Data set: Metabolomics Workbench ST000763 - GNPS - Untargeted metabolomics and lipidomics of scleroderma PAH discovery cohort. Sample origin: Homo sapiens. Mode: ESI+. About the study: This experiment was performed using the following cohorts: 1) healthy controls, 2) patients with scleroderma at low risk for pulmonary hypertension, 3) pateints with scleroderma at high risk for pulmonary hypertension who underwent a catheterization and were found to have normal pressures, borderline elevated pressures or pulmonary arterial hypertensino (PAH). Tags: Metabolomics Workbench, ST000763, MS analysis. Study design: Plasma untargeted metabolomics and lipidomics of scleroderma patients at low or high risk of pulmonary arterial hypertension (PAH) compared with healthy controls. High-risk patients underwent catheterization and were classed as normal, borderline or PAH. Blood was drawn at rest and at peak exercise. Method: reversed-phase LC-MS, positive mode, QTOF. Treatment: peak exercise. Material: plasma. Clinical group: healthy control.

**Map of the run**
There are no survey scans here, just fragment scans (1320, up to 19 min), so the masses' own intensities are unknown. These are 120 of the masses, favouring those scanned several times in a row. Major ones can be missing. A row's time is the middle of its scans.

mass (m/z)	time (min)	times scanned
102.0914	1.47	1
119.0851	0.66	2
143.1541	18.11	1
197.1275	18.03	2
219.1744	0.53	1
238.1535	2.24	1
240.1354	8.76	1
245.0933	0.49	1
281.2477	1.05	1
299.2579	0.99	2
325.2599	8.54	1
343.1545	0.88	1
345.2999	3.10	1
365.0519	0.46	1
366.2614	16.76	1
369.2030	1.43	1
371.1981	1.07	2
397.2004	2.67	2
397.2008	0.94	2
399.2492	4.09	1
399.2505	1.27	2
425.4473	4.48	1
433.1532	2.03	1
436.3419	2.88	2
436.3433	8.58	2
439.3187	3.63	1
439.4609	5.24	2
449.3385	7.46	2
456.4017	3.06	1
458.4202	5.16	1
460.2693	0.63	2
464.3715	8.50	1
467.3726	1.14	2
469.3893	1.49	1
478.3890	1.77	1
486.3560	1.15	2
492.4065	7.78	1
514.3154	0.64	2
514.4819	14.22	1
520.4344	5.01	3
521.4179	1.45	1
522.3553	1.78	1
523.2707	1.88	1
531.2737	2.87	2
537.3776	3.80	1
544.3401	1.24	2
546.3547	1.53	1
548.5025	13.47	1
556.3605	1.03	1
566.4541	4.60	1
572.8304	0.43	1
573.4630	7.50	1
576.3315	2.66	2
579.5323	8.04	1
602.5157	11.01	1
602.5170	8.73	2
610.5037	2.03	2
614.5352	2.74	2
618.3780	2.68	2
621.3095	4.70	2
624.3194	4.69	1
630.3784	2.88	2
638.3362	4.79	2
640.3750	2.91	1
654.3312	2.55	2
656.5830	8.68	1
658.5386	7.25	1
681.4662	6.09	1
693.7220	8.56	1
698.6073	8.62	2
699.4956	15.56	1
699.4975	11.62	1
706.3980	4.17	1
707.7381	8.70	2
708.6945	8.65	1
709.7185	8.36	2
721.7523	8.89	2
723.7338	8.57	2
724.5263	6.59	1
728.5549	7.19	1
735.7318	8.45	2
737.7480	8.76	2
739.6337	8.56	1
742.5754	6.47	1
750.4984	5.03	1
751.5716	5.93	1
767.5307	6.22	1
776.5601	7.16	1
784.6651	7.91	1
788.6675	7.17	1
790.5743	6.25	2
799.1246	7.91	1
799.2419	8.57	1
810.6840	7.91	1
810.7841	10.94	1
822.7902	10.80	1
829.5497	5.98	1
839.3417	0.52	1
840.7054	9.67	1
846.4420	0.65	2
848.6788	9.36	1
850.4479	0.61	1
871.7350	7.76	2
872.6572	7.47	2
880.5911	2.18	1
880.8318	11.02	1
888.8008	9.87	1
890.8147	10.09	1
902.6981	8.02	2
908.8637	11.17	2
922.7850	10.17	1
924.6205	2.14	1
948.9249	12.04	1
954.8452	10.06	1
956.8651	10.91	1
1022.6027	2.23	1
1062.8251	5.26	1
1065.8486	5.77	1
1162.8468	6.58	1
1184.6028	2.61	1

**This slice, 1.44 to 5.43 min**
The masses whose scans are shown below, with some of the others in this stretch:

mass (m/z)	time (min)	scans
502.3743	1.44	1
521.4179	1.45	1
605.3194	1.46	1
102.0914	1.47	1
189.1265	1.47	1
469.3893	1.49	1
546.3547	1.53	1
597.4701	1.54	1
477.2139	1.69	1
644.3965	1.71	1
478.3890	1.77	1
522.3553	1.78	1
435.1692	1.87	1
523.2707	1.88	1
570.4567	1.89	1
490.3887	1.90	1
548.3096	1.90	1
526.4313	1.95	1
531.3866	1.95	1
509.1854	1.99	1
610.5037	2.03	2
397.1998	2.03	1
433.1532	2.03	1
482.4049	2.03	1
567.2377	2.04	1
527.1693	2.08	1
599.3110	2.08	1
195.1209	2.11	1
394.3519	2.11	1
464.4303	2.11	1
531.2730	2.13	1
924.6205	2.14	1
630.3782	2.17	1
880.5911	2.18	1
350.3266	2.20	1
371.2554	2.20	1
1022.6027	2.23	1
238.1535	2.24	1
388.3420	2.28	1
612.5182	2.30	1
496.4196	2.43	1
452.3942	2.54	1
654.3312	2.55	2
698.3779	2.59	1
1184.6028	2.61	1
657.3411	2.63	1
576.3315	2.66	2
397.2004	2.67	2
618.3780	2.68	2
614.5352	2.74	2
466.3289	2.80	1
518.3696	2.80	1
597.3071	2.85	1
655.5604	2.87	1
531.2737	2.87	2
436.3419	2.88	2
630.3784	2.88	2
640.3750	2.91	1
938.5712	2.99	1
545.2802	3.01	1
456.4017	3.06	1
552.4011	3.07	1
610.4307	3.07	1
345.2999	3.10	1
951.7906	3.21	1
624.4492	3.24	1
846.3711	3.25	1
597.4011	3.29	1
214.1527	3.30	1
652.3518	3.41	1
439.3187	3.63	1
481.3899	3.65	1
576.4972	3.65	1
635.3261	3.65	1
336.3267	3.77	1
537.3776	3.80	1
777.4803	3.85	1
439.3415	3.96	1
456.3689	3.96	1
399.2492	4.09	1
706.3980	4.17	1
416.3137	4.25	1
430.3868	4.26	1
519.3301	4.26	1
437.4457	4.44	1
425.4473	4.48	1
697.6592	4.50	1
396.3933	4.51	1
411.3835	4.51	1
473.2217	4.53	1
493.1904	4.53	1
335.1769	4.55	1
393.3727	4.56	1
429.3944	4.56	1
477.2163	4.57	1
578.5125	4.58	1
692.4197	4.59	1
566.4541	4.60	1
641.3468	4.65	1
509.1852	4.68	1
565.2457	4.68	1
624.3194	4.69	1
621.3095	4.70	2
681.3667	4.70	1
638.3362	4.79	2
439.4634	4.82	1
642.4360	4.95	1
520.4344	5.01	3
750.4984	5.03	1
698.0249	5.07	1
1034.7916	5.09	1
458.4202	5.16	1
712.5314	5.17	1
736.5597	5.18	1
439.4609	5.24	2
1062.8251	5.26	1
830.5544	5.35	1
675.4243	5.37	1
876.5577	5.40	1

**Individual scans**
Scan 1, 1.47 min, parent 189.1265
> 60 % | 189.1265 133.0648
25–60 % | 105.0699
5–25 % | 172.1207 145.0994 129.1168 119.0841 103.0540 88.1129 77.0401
Likely formula C13H16O ([M+H]+, ion C13H17O+). This scan alone may not settle the call. Estimated probability 0.77.
Peak formulas, by exact mass: 103.0540: C8H7+; 105.0699: C8H9+; 133.0648: C9H9O+; 189.1265: C13H17O+ (precursor)

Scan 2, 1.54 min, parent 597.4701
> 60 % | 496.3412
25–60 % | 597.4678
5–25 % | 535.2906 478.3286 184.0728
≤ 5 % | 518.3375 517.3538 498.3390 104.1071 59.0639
Tentative composition C30H65N2O9+. Another ion of the same compound would help confirm this. Much of the strong signal is not assigned to this ion.

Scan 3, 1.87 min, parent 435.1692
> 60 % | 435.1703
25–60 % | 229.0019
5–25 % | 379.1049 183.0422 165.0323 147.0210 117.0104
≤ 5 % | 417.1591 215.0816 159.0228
Likely formula C19H32O7P2 ([M+H]+, ion C19H33O7P2+). Estimated probability 0.94.
Candidates for C19H32O7P2 [M+H]+, with the chance of each: CC(C)(C)c1ccc(OP2OCC(CO)(COP(O)O)CO2)c(C(C)(C)C)c1 (in silico), p=0.20; not listed, p=0.80
Peak formulas, by exact mass: 147.0210: C5H8O3P+; 165.0323: C5H10O4P+; 229.0019: C5H11O6P2+; 417.1591: C19H31O6P2+; 435.1703: C19H33O7P2+ (precursor)

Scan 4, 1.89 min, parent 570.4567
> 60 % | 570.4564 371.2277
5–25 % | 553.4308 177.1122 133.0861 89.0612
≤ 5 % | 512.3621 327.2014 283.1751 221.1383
Likely formula C29H60O9 ([M+NH4]+, ion C29H64NO9+). Estimated probability 0.96.
Candidates for C29H60O9 [M+NH4]+, with the chance of each: CCCCCCCCCCCC(C)OCCOCCOCCOCCOCCOCCOCCOCCO, p=0.23; CCCCCCCCCCCCCOCCOCCOCCOCCOCCOCCOCCOCCO, p=0.06; CCCCCCC(CCCCCC)OCCOCCOCCOCCOCCOCCOCCOCCO (in silico), p=0.03; not listed, p=0.68
Peak formulas, by exact mass: 133.0861: C6H13O3+; 177.1122: C8H17O4+; 221.1383: C10H21O5+; 327.2014: C14H31O8+; 371.2277: C16H35O9+; 553.4308: C29H61O9+; 570.4564: C29H64NO9+ (precursor)

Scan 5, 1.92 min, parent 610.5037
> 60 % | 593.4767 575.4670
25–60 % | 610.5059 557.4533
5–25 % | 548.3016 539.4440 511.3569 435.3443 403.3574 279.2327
Likely formula C36H64O6 ([M+NH4]+, ion C36H68NO6+). Estimated probability 0.96.
Peak formulas, by exact mass: 279.2327: C18H31O2+; 403.3574: C27H47O2+; 539.4440: C36H59O3+; 575.4670: C36H63O5+; 593.4767: C36H65O6+; 610.5059: C36H68NO6+ (precursor)

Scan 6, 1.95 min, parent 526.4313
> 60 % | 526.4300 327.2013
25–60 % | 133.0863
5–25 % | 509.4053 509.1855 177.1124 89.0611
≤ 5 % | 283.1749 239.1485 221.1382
Likely formula C27H56O8 ([M+NH4]+, ion C27H60NO8+). Estimated probability 0.92.
Peak formulas, by exact mass: 239.1485: C10H23O6+; 283.1749: C12H27O7+; 327.2013: C14H31O8+; 509.4053: C27H57O8+; 526.4300: C27H60NO8+ (precursor)

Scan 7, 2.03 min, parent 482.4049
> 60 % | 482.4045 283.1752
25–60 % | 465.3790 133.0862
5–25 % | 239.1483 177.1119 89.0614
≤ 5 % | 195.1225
Likely formula C25H52O7 ([M+NH4]+, ion C25H56NO7+). Estimated probability 0.94.
Candidates for C25H52O7 [M+NH4]+, with the chance of each: CCCCCCCCCCCCCOCCOCCOCCOCCOCCOCCO, p=0.22; CCCCCCCCCCCC(C)OCCOCCOCCOCCOCCOCCO (in silico), p=0.10; not listed, p=0.68
Peak formulas, by exact mass: 195.1225: C8H19O5+; 239.1483: C10H23O6+; 283.1752: C12H27O7+; 465.3790: C25H53O7+; 482.4045: C25H56NO7+ (precursor)

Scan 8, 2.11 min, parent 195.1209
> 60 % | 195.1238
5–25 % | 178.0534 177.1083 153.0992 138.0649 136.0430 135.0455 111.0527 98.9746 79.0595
Tentative composition C11H16NO2+. The selected precursor is its M+1 isotope peak.

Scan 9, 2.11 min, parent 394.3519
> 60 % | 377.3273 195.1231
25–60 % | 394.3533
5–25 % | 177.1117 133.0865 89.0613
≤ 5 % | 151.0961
Likely formula C21H44O5 ([M+NH4]+, ion C21H48NO5+). Estimated probability 0.95.
Candidates for C21H44O5 [M+NH4]+, with the chance of each: 2-[2-[2-(2-tridecoxyethoxy)ethoxy]ethoxy]ethanol, CCCCCCCCCCCCCOCCOCCOCCOCCO, p=0.26; 2-[2-[2-[2-(11-methyldodecoxy)ethoxy]ethoxy]ethoxy]ethanol, CC(C)CCCCCCCCCCOCCOCCOCCOCCO, p=0.03; not listed, p=0.71
Peak formulas, by exact mass: 151.0961: C6H15O4+; 195.1231: C8H19O5+; 377.3273: C21H45O5+; 394.3533: C21H48NO5+ (precursor)

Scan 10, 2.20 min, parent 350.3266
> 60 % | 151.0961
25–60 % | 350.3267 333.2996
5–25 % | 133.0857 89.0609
[M+NH4]+ of C19H40O4; a weak lead is 2-[2-(2-tridecoxyethoxy)ethoxy]ethanol, CCCCCCCCCCCCCOCCOCCOCCO or something close to it. Estimated probability 0.51.
Peak formulas, by exact mass: 151.0961: C6H15O4+; 333.2996: C19H41O4+; 350.3267: C19H44NO4+ (precursor)

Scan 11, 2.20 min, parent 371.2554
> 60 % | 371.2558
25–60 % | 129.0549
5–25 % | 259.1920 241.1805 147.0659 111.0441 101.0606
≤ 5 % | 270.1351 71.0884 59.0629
Elutes with scan 10, and together they fit one molecule, C19H40O4, as [M+NH4]+ there and [M+K]+ here. The ion is then C19H40KO4+.

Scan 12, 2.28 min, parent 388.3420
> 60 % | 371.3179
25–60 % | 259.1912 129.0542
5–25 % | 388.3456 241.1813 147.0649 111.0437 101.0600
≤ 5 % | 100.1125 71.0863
Ion formula C22H46NO4+; adduct and structure open. Estimated probability 1.00.
Peak formulas, by exact mass: 71.0863: C5H11+; 101.0600: C5H9O2+; 111.0437: C6H7O2+; 129.0542: C6H9O3+; 147.0649: C6H11O4+; 259.1912: C14H27O4+; 371.3179: C22H43O4+; 388.3456: C22H46NO4+ (precursor)

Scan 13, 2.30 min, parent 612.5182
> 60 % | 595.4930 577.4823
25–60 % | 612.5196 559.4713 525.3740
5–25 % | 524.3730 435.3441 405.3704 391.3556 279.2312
Likely formula C36H66O6 ([M+NH4]+, ion C36H70NO6+). Estimated probability 0.86.
Peak formulas, by exact mass: 279.2312: C18H31O2+; 391.3556: C26H47O2+; 559.4713: C36H63O4+; 577.4823: C36H65O5+; 595.4930: C36H67O6+; 612.5196: C36H70NO6+ (precursor)

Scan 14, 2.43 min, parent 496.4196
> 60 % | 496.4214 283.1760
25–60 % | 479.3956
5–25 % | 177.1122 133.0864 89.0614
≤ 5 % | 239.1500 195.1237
Likely formula C26H54O7 ([M+NH4]+, ion C26H58NO7+). Estimated probability 0.99.
Peak formulas, by exact mass: 283.1760: C12H27O7+; 479.3956: C26H55O7+; 496.4214: C26H58NO7+ (precursor)

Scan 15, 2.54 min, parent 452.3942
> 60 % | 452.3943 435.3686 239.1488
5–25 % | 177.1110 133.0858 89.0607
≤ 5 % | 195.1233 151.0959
Likely formula C24H50O6 ([M+NH4]+, ion C24H54NO6+). Estimated probability 0.98.
Candidates for C24H50O6 [M+NH4]+, with the chance of each: CCCCCCCCCCCCCCOCCOCCOCCOCCOCCO, p=0.43; CCCCCCCCCCCCC(C)OCCOCCOCCOCCOCCO (in silico), p=0.05; not listed, p=0.52
Peak formulas, by exact mass: 239.1488: C10H23O6+; 435.3686: C24H51O6+; 452.3943: C24H54NO6+ (precursor)

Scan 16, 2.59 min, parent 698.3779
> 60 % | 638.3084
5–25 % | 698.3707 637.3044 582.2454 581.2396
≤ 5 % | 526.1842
Formula only (level 4): C40H46F3N7O, [M+H]+.
Peak formulas, by exact mass: 526.1842: C30H23F3N5O+; 582.2454: C34H31F3N5O+; 637.3044: C38H38F3N5O+•; 638.3084: C38H39F3N5O+

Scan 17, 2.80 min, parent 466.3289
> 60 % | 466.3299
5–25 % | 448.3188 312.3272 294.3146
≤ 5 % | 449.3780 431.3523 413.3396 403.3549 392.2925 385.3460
Likely formula C23H48NO6P ([M+H]+, ion C23H49NO6P+). Estimated probability 0.96. Likely class: Glycerophospholipids.
Peak formulas, by exact mass: 294.3146: C20H40N+; 312.3272: C20H42NO+; 392.2925: C20H43NO4P+; 448.3188: C23H47NO5P+; 466.3299: C23H49NO6P+ (precursor)

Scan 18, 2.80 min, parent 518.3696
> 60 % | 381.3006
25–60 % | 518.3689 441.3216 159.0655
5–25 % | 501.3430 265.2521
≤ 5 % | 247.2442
[M+NH4]+ of C27H48O8; a weak lead is 2,3-diacetyloxypropyl 12-acetyloxyoctadecanoate, CCCCCCC(CCCCCCCCCCC(=O)OCC(COC(C)=O)OC(C)=O)OC(C)=O or something close to it. Estimated probability 0.52.
Candidates for C27H48O8 [M+NH4]+, with the chance of each: 2,3-diacetyloxypropyl 12-acetyloxyoctadecanoate, CCCCCCC(CCCCCCCCCCC(=O)OCC(COC(C)=O)OC(C)=O)OC(C)=O, p=0.39; 1,3-diacetyloxypropan-2-yl 12-acetyloxyoctadecanoate, CCCCCCC(CCCCCCCCCCC(=O)OC(COC(C)=O)COC(C)=O)OC(C)=O, p=0.07; 2,3-diacetyloxypropyl 10-acetyloxyoctadecanoate, CCCCCCCCC(CCCCCCCCC(=O)OCC(COC(C)=O)OC(C)=O)OC(C)=O, p=0.04; not listed, p=0.50
Peak formulas, by exact mass: 159.0655: C7H11O4+; 265.2521: C18H33O+; 381.3006: C23H41O4+; 441.3216: C25H45O6+; 501.3430: C27H49O8+; 518.3689: C27H52NO8+ (precursor)

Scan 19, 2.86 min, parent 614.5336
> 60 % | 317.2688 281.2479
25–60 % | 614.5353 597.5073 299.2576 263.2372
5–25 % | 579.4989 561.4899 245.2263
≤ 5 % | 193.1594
Likely formula C36H68O6 ([M+NH4]+, ion C36H72NO6+). Estimated probability 0.91.
Peak formulas, by exact mass: 245.2263: C18H29+; 263.2372: C18H31O+; 281.2479: C18H33O2+; 299.2576: C18H35O3+; 317.2688: C18H37O4+; 561.4899: C36H65O4+; 579.4989: C36H67O5+; 597.5073: C36H69O6+; 614.5353: C36H72NO6+ (precursor)

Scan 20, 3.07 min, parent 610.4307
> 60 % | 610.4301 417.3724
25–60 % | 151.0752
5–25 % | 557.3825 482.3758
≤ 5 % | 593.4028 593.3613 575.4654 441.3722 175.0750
Likely formula C34H56O8 ([M+NH4]+, ion C34H60NO8+). Estimated probability 1.00.
Candidates for C34H56O8 [M+NH4]+, with the chance of each: Cc1c(OC2OC(C(=O)O)C(O)C(O)C2O)cc2c(c1C)OC(C)(CCCC(C)CCCC(C)CCCC(C)C)CC2 (in silico), p=0.19; not listed, p=0.81
Peak formulas, by exact mass: 151.0752: C9H11O2+; 417.3724: C28H49O2+; 441.3722: C30H49O2+; 482.3758: C32H50O3+•; 557.3825: C34H53O6+; 593.4028: C34H57O8+; 610.4301: C34H60NO8+ (precursor)

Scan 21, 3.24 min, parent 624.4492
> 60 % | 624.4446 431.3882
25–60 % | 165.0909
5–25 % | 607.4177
Likely formula C35H58O8 ([M+NH4]+, ion C35H62NO8+). Estimated probability 1.00.
Candidates for C35H58O8 [M+NH4]+, with the chance of each: Cc1c(C)c2c(c(C)c1OC1OC(C(=O)O)C(O)C(O)C1O)CCC(C)(CCCC(C)CCCC(C)CCCC(C)C)O2 (in silico), p=0.23; not listed, p=0.77
Peak formulas, by exact mass: 165.0909: C10H13O2+; 431.3882: C29H51O2+; 624.4446: C35H62NO8+ (precursor)

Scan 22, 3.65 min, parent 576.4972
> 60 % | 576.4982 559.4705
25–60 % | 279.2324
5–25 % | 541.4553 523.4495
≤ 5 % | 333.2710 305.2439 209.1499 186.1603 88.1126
Likely formula C36H62O4 ([M+NH4]+, ion C36H66NO4+). Estimated probability 0.96.
Peak formulas, by exact mass: 279.2324: C18H31O2+; 523.4495: C36H59O2+; 559.4705: C36H63O4+; 576.4982: C36H66NO4+ (precursor)

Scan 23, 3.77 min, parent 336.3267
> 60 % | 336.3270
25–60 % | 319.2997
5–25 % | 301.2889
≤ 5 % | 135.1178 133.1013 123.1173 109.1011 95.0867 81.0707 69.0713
Ion formula C22H42NO+; adduct and structure open. Estimated probability 0.99.
Peak formulas, by exact mass: 81.0707: C6H9+; 95.0867: C7H11+; 109.1011: C8H13+; 123.1173: C9H15+; 133.1013: C10H13+; 135.1178: C10H15+; 301.2889: C22H37+; 319.2997: C22H39O+; 336.3270: C22H42NO+ (precursor)

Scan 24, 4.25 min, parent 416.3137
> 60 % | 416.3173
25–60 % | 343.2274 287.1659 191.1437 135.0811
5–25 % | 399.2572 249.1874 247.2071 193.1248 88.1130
Ion formula C26H42NO3+; adduct and structure open. Estimated probability 0.93.
Peak formulas, by exact mass: 135.0811: C9H11O+; 191.1437: C13H19O+; 247.2071: C17H27O+; 287.1659: C18H23O3+; 343.2274: C22H31O3+; 416.3173: C26H42NO3+ (precursor)

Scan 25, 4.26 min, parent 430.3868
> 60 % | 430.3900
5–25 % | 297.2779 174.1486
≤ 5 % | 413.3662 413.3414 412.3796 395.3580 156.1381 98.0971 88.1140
Likely formula C25H51NO4 ([M+H]+, ion C25H52NO4+). Estimated probability 0.98.
Candidates for C25H51NO4 [M+H]+, with the chance of each: CCCCCCCCCCCCCCCC(=O)OC(C)CN(CC(C)O)CC(C)O (in silico), p=0.17; not listed, p=0.83
Peak formulas, by exact mass: 98.0971: C6H12N+; 156.1381: C9H18NO+; 174.1486: C9H20NO2+; 297.2779: C19H37O2+; 412.3796: C25H50NO3+; 430.3900: C25H52NO4+ (precursor)

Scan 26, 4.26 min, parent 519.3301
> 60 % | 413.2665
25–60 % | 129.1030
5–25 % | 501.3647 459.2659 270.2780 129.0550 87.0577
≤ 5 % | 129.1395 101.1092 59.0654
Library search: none. No confident formula. Small ions: 129.1030 C6H13N2O+, 129.0550 C6H9O3+.

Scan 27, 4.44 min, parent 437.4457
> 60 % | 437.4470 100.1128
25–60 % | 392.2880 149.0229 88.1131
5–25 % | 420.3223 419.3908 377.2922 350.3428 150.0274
Likely formula C28H56N2O ([M+H]+, ion C28H57N2O+). Estimated probability 0.93.
Peak formulas, by exact mass: 88.1131: C5H14N+; 100.1128: C6H14N+; 350.3428: C23H44NO+; 437.4470: C28H57N2O+ (precursor)

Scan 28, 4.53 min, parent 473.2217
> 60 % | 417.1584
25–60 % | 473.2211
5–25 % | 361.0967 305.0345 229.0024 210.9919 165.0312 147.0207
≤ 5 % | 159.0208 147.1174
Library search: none. Ranked ion formulas (unconfirmed): C23H39O6P2+ 0.19. Neutral losses: C4H8 to 417.1584.

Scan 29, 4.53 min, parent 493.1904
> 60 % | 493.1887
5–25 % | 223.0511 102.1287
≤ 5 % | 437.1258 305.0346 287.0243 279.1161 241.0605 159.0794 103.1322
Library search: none. No confident formula. Small ions: 102.1287 C6H16N+.

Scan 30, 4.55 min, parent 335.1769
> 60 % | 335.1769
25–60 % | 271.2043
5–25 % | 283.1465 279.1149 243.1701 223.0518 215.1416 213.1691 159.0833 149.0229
Tentative composition C19H28O3P+. Possibly formed in the source.

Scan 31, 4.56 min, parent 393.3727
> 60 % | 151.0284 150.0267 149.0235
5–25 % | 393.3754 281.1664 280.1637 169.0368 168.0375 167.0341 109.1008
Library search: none. No confident formula. Small ions: 109.1008 C8H13+.

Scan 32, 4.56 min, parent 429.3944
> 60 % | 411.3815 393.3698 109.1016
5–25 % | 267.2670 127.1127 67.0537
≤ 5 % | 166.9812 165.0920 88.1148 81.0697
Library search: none. No confident formula. Small ions: 127.1127 C8H15O+, 109.1016 C8H13+, 67.0537 C5H7+.

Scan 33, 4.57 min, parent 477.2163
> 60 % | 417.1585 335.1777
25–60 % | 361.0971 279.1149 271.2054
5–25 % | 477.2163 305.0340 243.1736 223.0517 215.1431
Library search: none. Ranked ion formulas (unconfirmed): C31H29N2O3+ 0.27.

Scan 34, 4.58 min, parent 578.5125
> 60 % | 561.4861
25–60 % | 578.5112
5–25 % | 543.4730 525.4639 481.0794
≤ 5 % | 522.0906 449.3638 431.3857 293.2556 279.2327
Likely formula C36H64O4 ([M+NH4]+, ion C36H68NO4+). Estimated probability 0.82. Likely class: Fatty Acyls. This scan alone may not settle the call.
Peak formulas, by exact mass: 561.4861: C36H65O4+; 578.5112: C36H68NO4+ (precursor)

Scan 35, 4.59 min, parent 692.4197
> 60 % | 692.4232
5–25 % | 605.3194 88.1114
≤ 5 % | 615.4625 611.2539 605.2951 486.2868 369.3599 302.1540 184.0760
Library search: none. Ranked ion formulas (unconfirmed): C38H64NO6P2+ 0.08. Small ions: 88.1114 C5H14N+.

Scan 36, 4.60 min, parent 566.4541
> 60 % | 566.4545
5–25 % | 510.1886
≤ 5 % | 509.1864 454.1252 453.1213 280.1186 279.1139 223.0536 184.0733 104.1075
Tentative composition C30H65NO6P+.

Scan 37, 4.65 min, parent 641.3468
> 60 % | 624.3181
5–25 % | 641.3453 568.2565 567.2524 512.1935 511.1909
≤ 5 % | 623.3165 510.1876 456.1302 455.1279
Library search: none. No confident formula.

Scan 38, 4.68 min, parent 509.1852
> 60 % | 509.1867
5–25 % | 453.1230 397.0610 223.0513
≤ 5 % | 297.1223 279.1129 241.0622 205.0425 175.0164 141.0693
Reads as metal adduct ion. Estimated probability 0.66.

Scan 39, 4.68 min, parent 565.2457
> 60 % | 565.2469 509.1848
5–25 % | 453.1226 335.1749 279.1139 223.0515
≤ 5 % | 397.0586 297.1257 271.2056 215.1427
Tentative composition C29H43O7P2+. Estimated probability 0.58.
Peak formulas, by exact mass: 215.1427: C15H19O+; 223.0515: C11H12O3P+; 271.2056: C19H27O+; 335.1749: C12H33O6P2+; 397.0586: C17H19O7P2+; 453.1226: C21H27O7P2+; 509.1848: C25H35O7P2+; 565.2469: C29H43O7P2+ (precursor)

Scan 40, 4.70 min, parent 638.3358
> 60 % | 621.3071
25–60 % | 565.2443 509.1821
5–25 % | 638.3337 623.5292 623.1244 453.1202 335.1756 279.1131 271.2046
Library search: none. No confident formula.

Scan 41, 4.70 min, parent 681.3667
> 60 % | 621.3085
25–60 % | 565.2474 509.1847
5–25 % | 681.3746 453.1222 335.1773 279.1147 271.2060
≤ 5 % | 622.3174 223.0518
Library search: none. Ranked ion formulas (unconfirmed): C30H58NaO15+ 0.10.

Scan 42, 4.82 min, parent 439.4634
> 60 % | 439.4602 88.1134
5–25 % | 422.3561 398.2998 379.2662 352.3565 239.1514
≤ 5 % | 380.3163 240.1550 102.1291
Tentative composition C28H59N2O+. This scan alone may not settle the call.

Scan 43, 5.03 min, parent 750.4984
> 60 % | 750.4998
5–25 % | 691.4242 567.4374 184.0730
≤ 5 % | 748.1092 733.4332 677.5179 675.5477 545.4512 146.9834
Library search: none. No confident formula. Neutral losses: C3H9N to 691.4242.

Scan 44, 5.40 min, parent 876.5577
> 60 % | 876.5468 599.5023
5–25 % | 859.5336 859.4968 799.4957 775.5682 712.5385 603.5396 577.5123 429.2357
Level 3: PI 36:4 | C45H79O13P | [M+NH4]+.
Peak formulas, by exact mass: 599.5023: C39H67O4+; 712.5385: C40H74NO9+; 859.5336: C45H80O13P+

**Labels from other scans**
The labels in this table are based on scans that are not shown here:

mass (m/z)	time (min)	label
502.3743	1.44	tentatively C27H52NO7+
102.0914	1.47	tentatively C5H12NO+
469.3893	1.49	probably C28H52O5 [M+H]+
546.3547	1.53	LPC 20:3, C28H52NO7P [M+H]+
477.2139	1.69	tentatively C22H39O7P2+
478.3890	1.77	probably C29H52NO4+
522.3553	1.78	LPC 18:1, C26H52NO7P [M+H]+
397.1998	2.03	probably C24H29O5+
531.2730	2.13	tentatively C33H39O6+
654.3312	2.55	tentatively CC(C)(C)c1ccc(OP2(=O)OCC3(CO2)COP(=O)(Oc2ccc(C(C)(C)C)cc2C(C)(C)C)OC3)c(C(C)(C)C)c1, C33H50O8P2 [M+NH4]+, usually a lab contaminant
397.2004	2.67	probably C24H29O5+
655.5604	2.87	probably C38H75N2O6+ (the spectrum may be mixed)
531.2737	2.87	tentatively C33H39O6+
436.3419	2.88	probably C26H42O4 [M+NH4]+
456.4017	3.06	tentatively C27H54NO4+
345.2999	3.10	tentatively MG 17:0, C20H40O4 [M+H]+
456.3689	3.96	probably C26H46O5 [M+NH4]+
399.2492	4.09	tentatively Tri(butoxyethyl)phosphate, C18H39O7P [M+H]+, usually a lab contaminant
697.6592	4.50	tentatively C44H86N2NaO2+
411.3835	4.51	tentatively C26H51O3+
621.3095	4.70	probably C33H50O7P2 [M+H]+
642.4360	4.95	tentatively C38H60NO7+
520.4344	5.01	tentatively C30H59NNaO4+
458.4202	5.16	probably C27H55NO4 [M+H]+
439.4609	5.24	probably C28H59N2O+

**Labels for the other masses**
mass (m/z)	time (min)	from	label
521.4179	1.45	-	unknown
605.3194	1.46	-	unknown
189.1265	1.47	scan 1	probably C13H16O [M+H]+
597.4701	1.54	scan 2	tentatively C30H65N2O9+ (the spectrum may be mixed)
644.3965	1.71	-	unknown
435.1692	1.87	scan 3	probably C19H32O7P2 [M+H]+
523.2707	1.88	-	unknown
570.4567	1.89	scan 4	probably C29H60O9 [M+NH4]+
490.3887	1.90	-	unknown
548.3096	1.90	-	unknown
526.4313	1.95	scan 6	probably C27H56O8 [M+NH4]+
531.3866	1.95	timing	probably [M+Na]+ of the molecule that gives 526.4313 (C27H56O8)
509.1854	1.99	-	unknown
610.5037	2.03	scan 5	probably C36H64O6 [M+NH4]+
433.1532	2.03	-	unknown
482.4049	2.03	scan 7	probably C25H52O7 [M+NH4]+
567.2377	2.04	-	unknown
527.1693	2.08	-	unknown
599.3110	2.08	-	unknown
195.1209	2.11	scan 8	perhaps an isotope peak of C11H16NO2+
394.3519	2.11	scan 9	probably C21H44O5 [M+NH4]+
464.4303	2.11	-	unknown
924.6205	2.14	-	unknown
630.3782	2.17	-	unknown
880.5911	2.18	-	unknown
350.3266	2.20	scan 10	tentatively 2-[2-(2-tridecoxyethoxy)ethoxy]ethanol or an isomer, C19H40O4 [M+NH4]+, usually a lab contaminant
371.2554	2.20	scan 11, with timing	probably [M+K]+ of the molecule that gives 350.3266 (tentatively 2-[2-(2-tridecoxyethoxy)ethoxy]ethanol or an isomer), usually a lab contaminant
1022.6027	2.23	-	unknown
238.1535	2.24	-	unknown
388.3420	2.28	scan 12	C22H46NO4+
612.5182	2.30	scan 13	probably C36H66O6 [M+NH4]+
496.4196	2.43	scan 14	probably C26H54O7 [M+NH4]+, in a PEG-type series, so probably a contaminant
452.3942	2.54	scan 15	probably C24H50O6 [M+NH4]+, in a PEG-type series, so probably a contaminant
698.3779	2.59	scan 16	probably C40H46F3N7O [M+H]+
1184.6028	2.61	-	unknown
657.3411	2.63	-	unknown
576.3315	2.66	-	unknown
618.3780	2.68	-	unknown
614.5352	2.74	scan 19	probably C36H68O6 [M+NH4]+
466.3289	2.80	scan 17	probably C23H48NO6P [M+H]+
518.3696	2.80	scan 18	tentatively 2,3-diacetyloxypropyl 12-acetyloxyoctadecanoate or an isomer, C27H48O8 [M+NH4]+
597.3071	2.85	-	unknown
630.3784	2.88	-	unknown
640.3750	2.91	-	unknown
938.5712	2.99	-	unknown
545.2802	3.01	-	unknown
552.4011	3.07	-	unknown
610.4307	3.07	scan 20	probably C34H56O8 [M+NH4]+
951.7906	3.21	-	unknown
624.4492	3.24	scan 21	probably C35H58O8 [M+NH4]+
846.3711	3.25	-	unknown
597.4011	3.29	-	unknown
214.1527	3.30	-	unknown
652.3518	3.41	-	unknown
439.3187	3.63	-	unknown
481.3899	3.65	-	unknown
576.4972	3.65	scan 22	probably C36H62O4 [M+NH4]+
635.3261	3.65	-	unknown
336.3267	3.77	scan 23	C22H42NO+
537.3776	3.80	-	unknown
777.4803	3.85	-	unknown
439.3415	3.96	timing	probably [M+H]+ of the molecule that gives 456.3689 (C26H46O5)
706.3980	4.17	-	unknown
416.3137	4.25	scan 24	C26H42NO3+
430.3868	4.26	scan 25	probably C25H51NO4 [M+H]+
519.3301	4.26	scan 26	unknown
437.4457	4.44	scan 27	probably C28H56N2O [M+H]+
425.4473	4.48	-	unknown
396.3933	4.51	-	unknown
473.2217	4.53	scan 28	unknown
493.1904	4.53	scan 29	unknown
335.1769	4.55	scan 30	tentatively C19H28O3P+
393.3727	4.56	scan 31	unknown
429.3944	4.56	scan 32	unknown
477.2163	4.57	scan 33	unknown
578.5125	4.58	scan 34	probably C36H64O4 [M+NH4]+
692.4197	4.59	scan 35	unknown
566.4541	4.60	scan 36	tentatively C30H65NO6P+
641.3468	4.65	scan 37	unknown
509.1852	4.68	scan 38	probably a metal adduct ion
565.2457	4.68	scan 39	tentatively C29H43O7P2+
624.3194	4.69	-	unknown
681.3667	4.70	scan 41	unknown
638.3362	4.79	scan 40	unknown
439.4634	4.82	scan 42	tentatively C28H59N2O+
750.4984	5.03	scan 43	unknown
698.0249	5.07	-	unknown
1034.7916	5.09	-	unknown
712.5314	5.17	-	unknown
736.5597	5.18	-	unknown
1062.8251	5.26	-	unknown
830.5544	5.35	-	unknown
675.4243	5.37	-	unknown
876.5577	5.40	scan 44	PI 36:4, C45H79O13P [M+NH4]+

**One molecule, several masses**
- At 1.95 min, 2 masses probably come from one molecule, C27H56O8: 526.4313 [M+NH4]+ and 531.3866 [M+Na]+.
- At 2.20 min, 2 masses probably come from one molecule, tentatively 2-[2-(2-tridecoxyethoxy)ethoxy]ethanol or an isomer (C19H40O4), usually a lab contaminant: 350.3266 [M+NH4]+ and 371.2554 [M+K]+.
- At 3.96 min, 2 masses probably come from one molecule, C26H46O5: 456.3689 [M+NH4]+ and 439.3415 [M+H]+.